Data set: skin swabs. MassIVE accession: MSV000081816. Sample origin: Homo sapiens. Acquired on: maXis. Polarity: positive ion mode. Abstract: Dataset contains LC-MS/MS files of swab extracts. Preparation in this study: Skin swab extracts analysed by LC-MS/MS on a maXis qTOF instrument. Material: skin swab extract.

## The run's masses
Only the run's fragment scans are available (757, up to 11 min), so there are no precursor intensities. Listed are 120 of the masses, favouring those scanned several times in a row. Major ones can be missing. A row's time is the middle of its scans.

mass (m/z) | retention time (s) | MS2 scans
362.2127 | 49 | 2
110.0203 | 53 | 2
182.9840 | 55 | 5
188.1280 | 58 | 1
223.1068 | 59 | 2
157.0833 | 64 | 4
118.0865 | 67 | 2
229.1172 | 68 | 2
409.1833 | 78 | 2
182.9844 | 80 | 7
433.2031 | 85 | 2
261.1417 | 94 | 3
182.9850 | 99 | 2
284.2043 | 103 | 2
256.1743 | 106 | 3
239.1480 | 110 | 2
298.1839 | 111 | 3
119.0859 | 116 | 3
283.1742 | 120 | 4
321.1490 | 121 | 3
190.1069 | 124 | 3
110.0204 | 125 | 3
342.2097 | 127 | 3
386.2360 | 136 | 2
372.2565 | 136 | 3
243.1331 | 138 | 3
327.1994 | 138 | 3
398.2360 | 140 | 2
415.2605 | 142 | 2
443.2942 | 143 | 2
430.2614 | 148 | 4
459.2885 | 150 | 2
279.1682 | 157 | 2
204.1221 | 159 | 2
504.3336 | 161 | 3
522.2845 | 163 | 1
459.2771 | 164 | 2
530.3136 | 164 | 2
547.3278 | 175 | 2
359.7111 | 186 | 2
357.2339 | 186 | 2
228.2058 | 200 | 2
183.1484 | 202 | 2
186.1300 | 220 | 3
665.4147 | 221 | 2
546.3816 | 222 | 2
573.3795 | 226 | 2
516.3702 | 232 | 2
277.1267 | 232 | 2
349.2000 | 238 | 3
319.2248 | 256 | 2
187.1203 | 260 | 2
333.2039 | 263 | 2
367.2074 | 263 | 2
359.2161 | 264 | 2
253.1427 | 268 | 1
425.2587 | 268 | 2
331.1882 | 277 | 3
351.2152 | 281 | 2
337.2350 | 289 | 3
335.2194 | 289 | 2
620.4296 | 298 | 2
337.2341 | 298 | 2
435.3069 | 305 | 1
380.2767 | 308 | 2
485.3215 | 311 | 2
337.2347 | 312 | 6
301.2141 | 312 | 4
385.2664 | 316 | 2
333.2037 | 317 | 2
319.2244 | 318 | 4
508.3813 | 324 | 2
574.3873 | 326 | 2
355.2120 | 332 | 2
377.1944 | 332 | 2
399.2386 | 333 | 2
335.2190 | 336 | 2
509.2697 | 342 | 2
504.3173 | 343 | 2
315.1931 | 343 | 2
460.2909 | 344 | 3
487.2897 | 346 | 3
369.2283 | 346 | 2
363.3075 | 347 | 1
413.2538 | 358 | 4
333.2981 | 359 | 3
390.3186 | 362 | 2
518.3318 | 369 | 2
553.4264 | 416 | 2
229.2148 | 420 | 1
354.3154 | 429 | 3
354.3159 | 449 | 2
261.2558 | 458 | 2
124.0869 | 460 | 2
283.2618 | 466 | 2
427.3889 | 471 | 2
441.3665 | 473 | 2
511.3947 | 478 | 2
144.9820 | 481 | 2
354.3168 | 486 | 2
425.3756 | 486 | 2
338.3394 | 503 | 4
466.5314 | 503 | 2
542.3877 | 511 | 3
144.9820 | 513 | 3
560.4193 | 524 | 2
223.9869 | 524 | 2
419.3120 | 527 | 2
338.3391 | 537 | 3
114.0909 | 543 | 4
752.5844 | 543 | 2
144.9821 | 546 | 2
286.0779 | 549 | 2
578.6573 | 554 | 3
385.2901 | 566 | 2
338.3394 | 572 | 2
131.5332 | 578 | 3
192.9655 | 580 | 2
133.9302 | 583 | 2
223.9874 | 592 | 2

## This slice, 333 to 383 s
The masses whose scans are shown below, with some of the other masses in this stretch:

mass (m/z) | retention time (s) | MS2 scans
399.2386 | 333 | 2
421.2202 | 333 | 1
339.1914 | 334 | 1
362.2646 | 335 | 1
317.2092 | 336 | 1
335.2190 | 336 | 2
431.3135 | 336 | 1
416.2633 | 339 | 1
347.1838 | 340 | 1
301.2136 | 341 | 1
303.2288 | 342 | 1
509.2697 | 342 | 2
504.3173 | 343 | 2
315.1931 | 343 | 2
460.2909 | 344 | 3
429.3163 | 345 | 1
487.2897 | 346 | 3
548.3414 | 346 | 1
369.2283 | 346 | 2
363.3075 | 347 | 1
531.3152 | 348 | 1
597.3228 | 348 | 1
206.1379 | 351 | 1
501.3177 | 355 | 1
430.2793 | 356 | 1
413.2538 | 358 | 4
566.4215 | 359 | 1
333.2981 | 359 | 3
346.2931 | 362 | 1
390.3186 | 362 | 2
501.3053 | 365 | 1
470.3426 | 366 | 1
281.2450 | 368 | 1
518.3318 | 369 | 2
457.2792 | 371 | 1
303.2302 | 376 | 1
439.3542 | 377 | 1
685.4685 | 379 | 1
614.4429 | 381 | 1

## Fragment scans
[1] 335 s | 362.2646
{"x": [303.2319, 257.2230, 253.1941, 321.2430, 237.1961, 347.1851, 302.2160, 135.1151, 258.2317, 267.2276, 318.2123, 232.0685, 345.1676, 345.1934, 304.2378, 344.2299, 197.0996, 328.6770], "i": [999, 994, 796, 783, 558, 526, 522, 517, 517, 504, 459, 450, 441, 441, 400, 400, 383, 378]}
Tentative composition C22H36NO3+. A better scan would help confirm this.

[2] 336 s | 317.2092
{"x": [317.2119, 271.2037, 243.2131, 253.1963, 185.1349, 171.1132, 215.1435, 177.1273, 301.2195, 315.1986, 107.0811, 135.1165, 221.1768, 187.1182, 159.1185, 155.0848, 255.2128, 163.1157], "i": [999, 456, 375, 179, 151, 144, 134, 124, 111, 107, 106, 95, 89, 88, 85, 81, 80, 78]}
Tentative composition C20H29O3+.

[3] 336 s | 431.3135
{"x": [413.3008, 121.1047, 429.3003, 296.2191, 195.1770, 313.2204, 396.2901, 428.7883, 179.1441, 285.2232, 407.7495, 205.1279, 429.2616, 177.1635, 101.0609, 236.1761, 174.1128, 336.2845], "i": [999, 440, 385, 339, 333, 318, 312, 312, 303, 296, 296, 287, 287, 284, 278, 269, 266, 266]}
Losses from the precursor: H2O to 413.3008. No formula scored well. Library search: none.

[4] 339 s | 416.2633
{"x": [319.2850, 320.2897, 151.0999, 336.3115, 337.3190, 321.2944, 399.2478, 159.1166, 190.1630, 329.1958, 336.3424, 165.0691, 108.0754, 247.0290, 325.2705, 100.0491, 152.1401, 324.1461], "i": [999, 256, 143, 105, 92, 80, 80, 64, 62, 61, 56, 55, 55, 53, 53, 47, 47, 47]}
Tentative composition C18H42NO7S+. A better scan would help confirm this.
Assigned peaks:
319.2850: C18H39O4+ loss of H3NO3S
190.1630: C10H24NS+
159.1166: C12H15+
Possible structures for C18H38O7S [M+NH4]+ (probability):
0.33 2-[2-(2-dodecoxyethoxy)ethoxy]ethyl hydrogen sulfate, CCCCCCCCCCCCOCCOCCOCCOS(=O)(=O)O
0.67 other

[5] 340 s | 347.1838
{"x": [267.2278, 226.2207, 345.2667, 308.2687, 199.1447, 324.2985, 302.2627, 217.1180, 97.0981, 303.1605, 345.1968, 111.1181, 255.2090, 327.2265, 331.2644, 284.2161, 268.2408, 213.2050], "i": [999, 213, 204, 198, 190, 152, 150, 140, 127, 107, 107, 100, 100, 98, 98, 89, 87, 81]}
Losses from the precursor: SO3 to 267.2278. Fragments with one fitting formula: 111.1181 C8H15+. No formula scored well. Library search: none.

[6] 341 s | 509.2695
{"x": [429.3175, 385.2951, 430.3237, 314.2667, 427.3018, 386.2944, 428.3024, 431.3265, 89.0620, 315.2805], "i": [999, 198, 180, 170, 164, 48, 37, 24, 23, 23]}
C22H46NaO9S+; most likely C22H46O9S as [M+Na]+. No structure assigned.
Assigned peaks:
429.3175: C22H46NaO6+ loss of SO3
427.3018: C22H44NaO6+ loss of H2O3S
385.2951: C20H42NaO5+
Possible structures for C22H46O9S [M+Na]+ (probability):
0.43 C12-alkyl-5-ethoxy-sulfate, CCCCCCCCCCCCOCCOCCOCCOCCOCCOS(=O)(=O)O
0.57 other

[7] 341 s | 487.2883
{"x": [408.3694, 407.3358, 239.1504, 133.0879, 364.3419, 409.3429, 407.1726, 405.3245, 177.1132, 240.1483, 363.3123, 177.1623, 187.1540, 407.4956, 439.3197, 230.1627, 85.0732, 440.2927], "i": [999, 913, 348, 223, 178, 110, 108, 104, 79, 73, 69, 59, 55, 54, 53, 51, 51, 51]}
Elutes with scan 6, and together they fit one molecule, C22H46O9S, as [M+Na]+ there and [M+H]+ here. That would make the ion C22H47O9S+.

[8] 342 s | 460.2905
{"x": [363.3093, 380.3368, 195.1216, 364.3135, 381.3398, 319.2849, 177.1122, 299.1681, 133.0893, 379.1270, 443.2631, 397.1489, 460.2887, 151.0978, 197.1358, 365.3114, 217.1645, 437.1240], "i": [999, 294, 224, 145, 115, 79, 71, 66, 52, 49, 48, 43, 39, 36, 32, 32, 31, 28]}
[M+NH4]+ of C20H42O8S; a weak lead is CCCCCCCCCCCCOCCOCCOCCOCCOS(=O)(=O)O or something close to it.
Assigned peaks:
460.2887: precursor
443.2631: C20H43O8S+ loss of NH3
363.3093: C20H43O5+ loss of H3NO3S
319.2849: C18H39O4+
299.1681: C12H27O8+
177.1122: C8H17O4+

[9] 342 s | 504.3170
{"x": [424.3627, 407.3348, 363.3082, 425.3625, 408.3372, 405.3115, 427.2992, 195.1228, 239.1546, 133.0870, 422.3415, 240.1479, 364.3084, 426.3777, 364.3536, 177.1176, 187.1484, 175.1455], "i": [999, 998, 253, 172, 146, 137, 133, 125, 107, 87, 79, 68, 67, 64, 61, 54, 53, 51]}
Appears at about the same time as scan 6, and the two masses fit one molecule, C22H46O9S, as [M+Na]+ there and [M+NH4]+ here. The ion is then C22H50NO9S+.

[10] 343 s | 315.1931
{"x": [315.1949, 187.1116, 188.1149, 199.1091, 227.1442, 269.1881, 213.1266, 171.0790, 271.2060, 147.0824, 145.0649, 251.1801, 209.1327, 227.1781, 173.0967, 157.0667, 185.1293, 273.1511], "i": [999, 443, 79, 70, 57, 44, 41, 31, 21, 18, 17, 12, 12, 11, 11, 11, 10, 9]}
Putatively 1,4a-dimethyl-9-oxo-7-propan-2-yl-3,4,10,10a-tetrahydro-2H-phenanthrene-1-carboxylic acid (C20H26O3, [M+H]+): CC(C)c1ccc2c(c1)C(=O)CC1C(C)(C(=O)O)CCCC21C.
Assigned peaks:
315.1949: precursor
273.1511: C17H21O3+ loss of C3H6
271.2060: C19H27O+ loss of CO2
269.1881: C19H25O+ loss of CH2O2
251.1801: C19H23+ loss of CH2O2 + H2O
227.1781: C17H23+ loss of C3H4O3
227.1442: C16H19O+ loss of C4H8O2
213.1266: C15H17O+
209.1327: C16H17+
187.1116: C13H15O+
173.0967: C12H13O+
171.0790: C12H11O+
145.0649: C10H9O+

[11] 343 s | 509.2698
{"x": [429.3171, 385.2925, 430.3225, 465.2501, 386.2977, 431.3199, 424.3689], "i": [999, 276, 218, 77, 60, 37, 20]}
C22H46NaO9S+; most likely C22H46O9S as [M+Na]+. No structure assigned.
Assigned peaks:
429.3171: C22H46NaO6+ loss of SO3
385.2925: C20H42NaO5+
Possible structures for C22H46O9S [M+Na]+ (probability):
0.43 C12-alkyl-5-ethoxy-sulfate, CCCCCCCCCCCCOCCOCCOCCOCCOCCOS(=O)(=O)O
0.57 other

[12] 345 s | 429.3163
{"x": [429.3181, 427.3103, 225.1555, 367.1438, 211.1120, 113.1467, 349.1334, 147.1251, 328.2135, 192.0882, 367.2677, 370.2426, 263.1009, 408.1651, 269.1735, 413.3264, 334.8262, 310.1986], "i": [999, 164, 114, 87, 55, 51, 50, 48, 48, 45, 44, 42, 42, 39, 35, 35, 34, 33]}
Losses from the precursor: C3H9N to 370.2426. Fragments with one fitting formula: 147.1251 C5H15N4O+. No formula scored well. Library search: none.

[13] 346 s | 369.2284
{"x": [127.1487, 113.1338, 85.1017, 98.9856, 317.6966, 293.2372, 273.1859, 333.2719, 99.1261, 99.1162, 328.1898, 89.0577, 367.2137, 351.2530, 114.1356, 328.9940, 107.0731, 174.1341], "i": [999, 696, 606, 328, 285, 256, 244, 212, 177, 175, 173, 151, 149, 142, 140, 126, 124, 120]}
C17H37O6S+; most likely C17H36O6S as [M+H]+. No structure assigned. A better scan would help confirm this.
Assigned peaks:
273.1859: C15H29O2S+
127.1487: C9H19+
113.1338: C8H17+
99.1162: C7H15+
89.0577: C4H9O2+
85.1017: C6H13+
Possible structures for C17H36O6S [M+H]+ (probability):
0.22 2-(2-tridecoxyethoxy)ethyl hydrogen sulfate, CCCCCCCCCCCCCOCCOCCOS(=O)(=O)O
0.05 2-(2-tridecan-2-yloxyethoxy)ethyl hydrogen sulfate, CCCCCCCCCCCC(C)OCCOCCOS(=O)(=O)O
0.73 other

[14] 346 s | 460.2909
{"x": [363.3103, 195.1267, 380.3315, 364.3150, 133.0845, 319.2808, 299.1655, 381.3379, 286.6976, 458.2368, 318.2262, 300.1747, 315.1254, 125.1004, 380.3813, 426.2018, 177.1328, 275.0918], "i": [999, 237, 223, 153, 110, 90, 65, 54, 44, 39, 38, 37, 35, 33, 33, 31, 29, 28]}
Composition C20H46NO8S+; not identified further. Likely class: Organic sulfuric acids and derivatives.
Assigned peaks:
363.3103: C20H43O5+ loss of H3NO3S
319.2808: C18H39O4+
133.0845: C6H13O3+

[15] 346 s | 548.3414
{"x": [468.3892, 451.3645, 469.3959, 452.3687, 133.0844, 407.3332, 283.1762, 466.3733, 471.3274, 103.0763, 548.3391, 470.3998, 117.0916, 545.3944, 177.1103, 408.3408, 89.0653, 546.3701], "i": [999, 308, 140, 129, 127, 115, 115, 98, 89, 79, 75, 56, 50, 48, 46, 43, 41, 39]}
Tentative composition C24H54NO10S+.

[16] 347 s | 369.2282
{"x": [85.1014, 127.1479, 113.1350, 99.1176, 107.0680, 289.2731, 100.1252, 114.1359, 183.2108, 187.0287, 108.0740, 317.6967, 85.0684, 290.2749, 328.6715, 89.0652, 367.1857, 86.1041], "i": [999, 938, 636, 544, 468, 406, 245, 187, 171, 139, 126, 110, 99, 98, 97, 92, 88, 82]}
C17H37O6S+; most likely C17H36O6S as [M+H]+. No structure assigned. Likely class: Organic sulfuric acids and derivatives.
Assigned peaks:
289.2731: C17H37O3+ loss of SO3
187.0287: C4H11O6S+
183.2108: C13H27+
127.1479: C9H19+
99.1176: C7H15+
85.1014: C6H13+
Possible structures for C17H36O6S [M+H]+ (probability):
0.27 2-(2-tridecoxyethoxy)ethyl hydrogen sulfate, CCCCCCCCCCCCCOCCOCCOS(=O)(=O)O
0.07 2-(2-tridecan-2-yloxyethoxy)ethyl hydrogen sulfate, CCCCCCCCCCCC(C)OCCOCCOS(=O)(=O)O
0.66 other

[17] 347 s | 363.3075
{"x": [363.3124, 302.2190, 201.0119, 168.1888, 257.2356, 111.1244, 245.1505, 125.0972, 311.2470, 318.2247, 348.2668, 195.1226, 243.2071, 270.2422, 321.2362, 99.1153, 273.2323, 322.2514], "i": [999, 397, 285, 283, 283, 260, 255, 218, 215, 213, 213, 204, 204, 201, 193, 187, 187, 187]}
Tentative composition C20H43O5+. A better scan would help confirm this. Much of the strong signal is not assigned to this ion.

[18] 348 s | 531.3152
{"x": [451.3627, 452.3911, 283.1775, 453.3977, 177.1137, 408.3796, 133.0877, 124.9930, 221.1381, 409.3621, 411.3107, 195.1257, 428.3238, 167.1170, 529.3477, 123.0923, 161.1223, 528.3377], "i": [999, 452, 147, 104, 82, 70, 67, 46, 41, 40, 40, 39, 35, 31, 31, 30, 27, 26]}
C24H51O10S+; most likely C24H50O10S as [M+H]+. No structure assigned. A better scan would help confirm this.
Assigned peaks:
451.3627: C24H51O7+ loss of SO3
283.1775: C12H27O7+
177.1137: C8H17O4+
Possible structures for C24H50O10S [M+H]+ (probability):
0.46 CCCCCCCCCCCCOCCOCCOCCOCCOCCOCCOS(=O)(=O)O
0.54 other

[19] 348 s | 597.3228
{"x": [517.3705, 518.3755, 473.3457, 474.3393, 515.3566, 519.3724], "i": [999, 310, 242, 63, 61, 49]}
Tentative composition C26H54NaO11S+. A better scan would help confirm this.
Assigned peaks:
517.3705: C26H54NaO8+ loss of SO3
515.3566: C26H52NaO8+ loss of H2O3S
473.3457: C24H50NaO7+
Possible structures for C26H54O11S [M+Na]+ (probability):
0.31 CCCCCCCCCCCCOCCOCCOCCOCCOCCOCCOCCOS(=O)(=O)O
0.69 other

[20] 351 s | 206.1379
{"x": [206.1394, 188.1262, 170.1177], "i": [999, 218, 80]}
Tentative composition C9H20NO4+.
Assigned peaks:
206.1394: precursor
188.1262: C9H18NO3+ loss of H2O
170.1177: C9H16NO2+ loss of 2 H2O
Possible structures for C9H19NO4 [M+H]+ (probability):
0.13 CCCC(O)C1NC(CO)C(O)C1O
0.09 Dexpanthenol, CC(C)(CO)C(O)C(=O)NCCCO
0.08 CC(NCCCCCC(=O)O)C(O)O
0.06 2-(hydroxymethyl)-6-propylpiperidine-3,4,5-triol, CCCC1NC(CO)C(O)C(O)C1O
0.03 2-propylazepane-3,4,5,6-tetrol, CCCC1NCC(O)C(O)C(O)C1O
0.61 other

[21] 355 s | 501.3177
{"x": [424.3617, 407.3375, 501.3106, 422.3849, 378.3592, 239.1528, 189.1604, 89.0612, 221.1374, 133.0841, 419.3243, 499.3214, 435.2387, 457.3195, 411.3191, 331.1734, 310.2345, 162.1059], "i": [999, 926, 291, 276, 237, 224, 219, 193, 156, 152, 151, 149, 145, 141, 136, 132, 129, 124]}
Tentative composition C30H45O6+. A better scan would help confirm this. Much of the strong signal is not assigned to this ion.

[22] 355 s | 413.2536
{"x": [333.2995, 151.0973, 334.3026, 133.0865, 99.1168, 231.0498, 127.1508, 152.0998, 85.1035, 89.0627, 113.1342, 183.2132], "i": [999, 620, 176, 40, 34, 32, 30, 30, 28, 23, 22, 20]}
[M+H]+ of C19H40O7S; a weak lead is 2-[2-(2-tridecoxyethoxy)ethoxy]ethyl hydrogen sulfate, CCCCCCCCCCCCCOCCOCCOCCOS(=O)(=O)O or something close to it. Likely class: Organic sulfuric acids and derivatives.
Assigned peaks:
333.2995: C19H41O4+ loss of SO3
151.0973: C6H15O4+

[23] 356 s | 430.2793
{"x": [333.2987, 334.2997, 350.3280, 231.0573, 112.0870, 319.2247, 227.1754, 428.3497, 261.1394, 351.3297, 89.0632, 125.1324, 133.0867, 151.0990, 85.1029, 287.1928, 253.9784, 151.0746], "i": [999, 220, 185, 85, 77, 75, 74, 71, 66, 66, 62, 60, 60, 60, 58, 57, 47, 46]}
Appears at about the same time as scan 22, and together they fit one molecule, C19H40O7S, as [M+H]+ there and [M+NH4]+ here. [M+NH4]+ of C19H40O7S; a weak lead is 2-[2-(2-tridecoxyethoxy)ethoxy]ethyl hydrogen sulfate, CCCCCCCCCCCCCOCCOCCOCCOS(=O)(=O)O or something close to it. A better scan would help confirm this.
Assigned peaks:
333.2987: C19H41O4+ loss of H3NO3S
151.0746: C9H11O2+
133.0867: C6H13O3+
125.1324: C9H17+
85.1029: C6H13+

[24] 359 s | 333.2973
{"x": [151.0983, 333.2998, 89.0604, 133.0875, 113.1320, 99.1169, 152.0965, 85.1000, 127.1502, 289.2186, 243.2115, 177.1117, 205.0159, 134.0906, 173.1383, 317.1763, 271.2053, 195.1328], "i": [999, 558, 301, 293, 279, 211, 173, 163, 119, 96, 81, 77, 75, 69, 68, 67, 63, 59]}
Tentative composition C19H41O4+. A better scan would help confirm this.

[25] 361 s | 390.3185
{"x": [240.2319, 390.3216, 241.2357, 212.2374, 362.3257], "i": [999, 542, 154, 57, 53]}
C21H44NO5+; most likely C21H43NO5 as [M+H]+. No structure assigned.
Assigned peaks:
390.3216: precursor
362.3257: C20H44NO4+ loss of CO
240.2319: C15H30NO+
212.2374: C14H30N+
Possible structures for C21H43NO5 [M+H]+ (probability):
0.23 CCCCCCCCCCCCN(C=O)CCOCCOCCOCCO (in silico)
0.77 other

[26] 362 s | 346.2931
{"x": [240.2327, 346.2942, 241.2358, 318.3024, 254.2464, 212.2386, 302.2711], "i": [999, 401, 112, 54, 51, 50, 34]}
C19H40NO4+; most likely C19H39NO4 as [M+H]+. No structure assigned.
Assigned peaks:
346.2942: precursor
318.3024: C18H40NO3+ loss of CO
254.2464: C16H32NO+ loss of C3H8O3
240.2327: C15H30NO+
212.2386: C14H30N+
Possible structures for C19H39NO4 [M+H]+ (probability):
0.15 CCCCCCCCCCCCN(C=O)CCOCCOCCO (in silico)
0.85 other

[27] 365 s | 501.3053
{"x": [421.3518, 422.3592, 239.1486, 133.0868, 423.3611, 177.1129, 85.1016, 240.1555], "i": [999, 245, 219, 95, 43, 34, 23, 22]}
[M+H]+ of C23H48O9S; a weak lead is CCCCCCCCCCCCCOCCOCCOCCOCCOCCOS(=O)(=O)O or something close to it.
Assigned peaks:
421.3518: C23H49O6+ loss of SO3
133.0868: C6H13O3+

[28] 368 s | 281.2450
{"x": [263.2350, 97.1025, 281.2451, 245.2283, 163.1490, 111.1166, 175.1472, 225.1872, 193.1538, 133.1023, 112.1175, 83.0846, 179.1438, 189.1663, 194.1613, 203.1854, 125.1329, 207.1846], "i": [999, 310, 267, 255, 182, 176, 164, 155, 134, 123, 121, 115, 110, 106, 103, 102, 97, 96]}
Composition C18H33O2+; not identified further.
Assigned peaks:
281.2451: precursor
263.2350: C18H31O+ loss of H2O
245.2283: C18H29+ loss of 2 H2O
225.1872: C14H25O2+ loss of C4H8
179.1438: C12H19O+
163.1490: C12H19+
133.1023: C10H13+
125.1329: C9H17+
111.1166: C8H15+
97.1025: C7H13+
83.0846: C6H11+

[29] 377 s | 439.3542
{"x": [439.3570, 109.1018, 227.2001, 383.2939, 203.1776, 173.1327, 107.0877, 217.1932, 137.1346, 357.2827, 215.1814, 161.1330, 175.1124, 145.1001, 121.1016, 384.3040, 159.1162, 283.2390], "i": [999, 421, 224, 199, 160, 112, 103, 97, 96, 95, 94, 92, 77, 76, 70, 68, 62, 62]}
Tentative composition C30H47O2+.
Assigned peaks:
439.3570: precursor
383.2939: C26H39O2+ loss of C4H8
283.2390: C21H31+
227.2001: C14H27O2+
217.1932: C16H25+
215.1814: C16H23+
203.1776: C15H23+
175.1124: C12H15O+
173.1327: C13H17+
161.1330: C12H17+
159.1162: C12H15+
145.1001: C11H13+
121.1016: C9H13+
109.1018: C8H13+

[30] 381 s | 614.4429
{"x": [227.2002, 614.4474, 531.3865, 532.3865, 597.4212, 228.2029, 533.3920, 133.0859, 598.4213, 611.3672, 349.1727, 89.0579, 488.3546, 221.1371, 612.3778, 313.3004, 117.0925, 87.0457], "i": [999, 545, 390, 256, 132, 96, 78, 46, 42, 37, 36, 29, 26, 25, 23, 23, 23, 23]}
Tentative composition C30H64NO11+. A better scan would help confirm this.
Assigned peaks:
614.4474: precursor
598.4213: C29H60NO11+ loss of CH4
597.4212: C30H61O11+ loss of NH3
532.3865: C28H54NO8+
531.3865: C29H55O8+
227.2002: C14H27O2+
133.0859: C6H13O3+

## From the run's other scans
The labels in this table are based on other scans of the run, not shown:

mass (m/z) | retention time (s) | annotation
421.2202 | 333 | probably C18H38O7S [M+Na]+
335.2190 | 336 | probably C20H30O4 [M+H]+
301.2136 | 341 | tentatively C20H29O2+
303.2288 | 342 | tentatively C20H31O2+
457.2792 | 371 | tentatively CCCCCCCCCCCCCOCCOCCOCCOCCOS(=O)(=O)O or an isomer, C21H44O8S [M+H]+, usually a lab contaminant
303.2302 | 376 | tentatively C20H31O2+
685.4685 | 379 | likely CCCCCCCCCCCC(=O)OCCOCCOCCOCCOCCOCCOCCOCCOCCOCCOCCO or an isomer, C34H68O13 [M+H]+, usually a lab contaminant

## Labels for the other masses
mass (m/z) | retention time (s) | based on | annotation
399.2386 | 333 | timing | probably [M+H]+ of the molecule that gives 421.2202 (C18H38O7S)
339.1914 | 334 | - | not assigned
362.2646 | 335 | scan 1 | tentatively C22H36NO3+
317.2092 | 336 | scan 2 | tentatively C20H29O3+
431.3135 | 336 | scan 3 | not assigned
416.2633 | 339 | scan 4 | tentatively C18H42NO7S+
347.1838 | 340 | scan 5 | not assigned
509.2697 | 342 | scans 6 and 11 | probably C22H46O9S [M+Na]+
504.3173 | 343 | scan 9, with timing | probably [M+NH4]+ of the molecule that gives 509.2697 (C22H46O9S)
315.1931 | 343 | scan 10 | putatively 1,4a-dimethyl-9-oxo-7-propan-2-yl-3,4,10,10a-tetrahydro-2H-phenanthrene-1-carboxylic acid, C20H26O3 [M+H]+
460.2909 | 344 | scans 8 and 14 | tentatively CCCCCCCCCCCCOCCOCCOCCOCCOS(=O)(=O)O or an isomer, C20H42O8S [M+NH4]+, usually a lab contaminant
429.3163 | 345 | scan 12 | not assigned
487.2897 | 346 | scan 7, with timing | probably [M+H]+ of the molecule that gives 509.2697 (C22H46O9S)
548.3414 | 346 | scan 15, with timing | probably [M+NH4]+ of the molecule that gives 531.3152 (C24H50O10S)
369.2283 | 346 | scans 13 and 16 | probably C17H36O6S [M+H]+
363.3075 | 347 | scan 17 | tentatively C20H43O5+ (the spectrum may be mixed)
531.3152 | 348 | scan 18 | probably C24H50O10S [M+H]+
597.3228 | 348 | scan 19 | tentatively C26H54NaO11S+
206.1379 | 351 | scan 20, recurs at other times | tentatively C9H20NO4+ (perhaps background, or a peak's tail)
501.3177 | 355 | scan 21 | tentatively C30H45O6+ (the spectrum may be mixed)
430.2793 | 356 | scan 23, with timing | probably [M+NH4]+ of the molecule that gives 413.2538 (C19H40O7S), usually a lab contaminant
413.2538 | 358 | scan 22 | tentatively 2-[2-(2-tridecoxyethoxy)ethoxy]ethyl hydrogen sulfate or an isomer, C19H40O7S [M+H]+, usually a lab contaminant
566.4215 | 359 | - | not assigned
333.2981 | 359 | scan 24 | tentatively C19H41O4+
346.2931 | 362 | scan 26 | probably C19H39NO4 [M+H]+
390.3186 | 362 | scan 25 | probably C21H43NO5 [M+H]+
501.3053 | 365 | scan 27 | tentatively CCCCCCCCCCCCCOCCOCCOCCOCCOCCOS(=O)(=O)O or an isomer, C23H48O9S [M+H]+, usually a lab contaminant
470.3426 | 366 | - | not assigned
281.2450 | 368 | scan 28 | C18H33O2+
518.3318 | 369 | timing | probably [M+NH4]+ of the molecule that gives 501.3053 (tentatively CCCCCCCCCCCCCOCCOCCOCCOCCOCCOS(=O)(=O)O or an isomer), usually a lab contaminant
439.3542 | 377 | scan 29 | tentatively C30H47O2+
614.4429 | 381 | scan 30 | tentatively C30H64NO11+

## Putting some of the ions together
- At 333 s, 2 masses probably come from one molecule, C18H38O7S: 421.2202 [M+Na]+ and 399.2386 [M+H]+.
- At 342 s, 3 masses probably come from one molecule, C22H46O9S: 509.2697 [M+Na]+, 487.2897 [M+H]+ and 504.3173 [M+NH4]+.
- At 348 s, 2 masses probably come from one molecule, C24H50O10S: 531.3152 [M+H]+ and 548.3414 [M+NH4]+.
- At 358 s, 2 masses probably come from one molecule, tentatively 2-[2-(2-tridecoxyethoxy)ethoxy]ethyl hydrogen sulfate or an isomer (C19H40O7S), usually a lab contaminant: 413.2538 [M+H]+ and 430.2793 [M+NH4]+.
- At 365 s, 2 masses probably come from one molecule, tentatively CCCCCCCCCCCCCOCCOCCOCCOCCOCCOS(=O)(=O)O or an isomer (C23H48O9S), usually a lab contaminant: 501.3053 [M+H]+ and 518.3318 [M+NH4]+.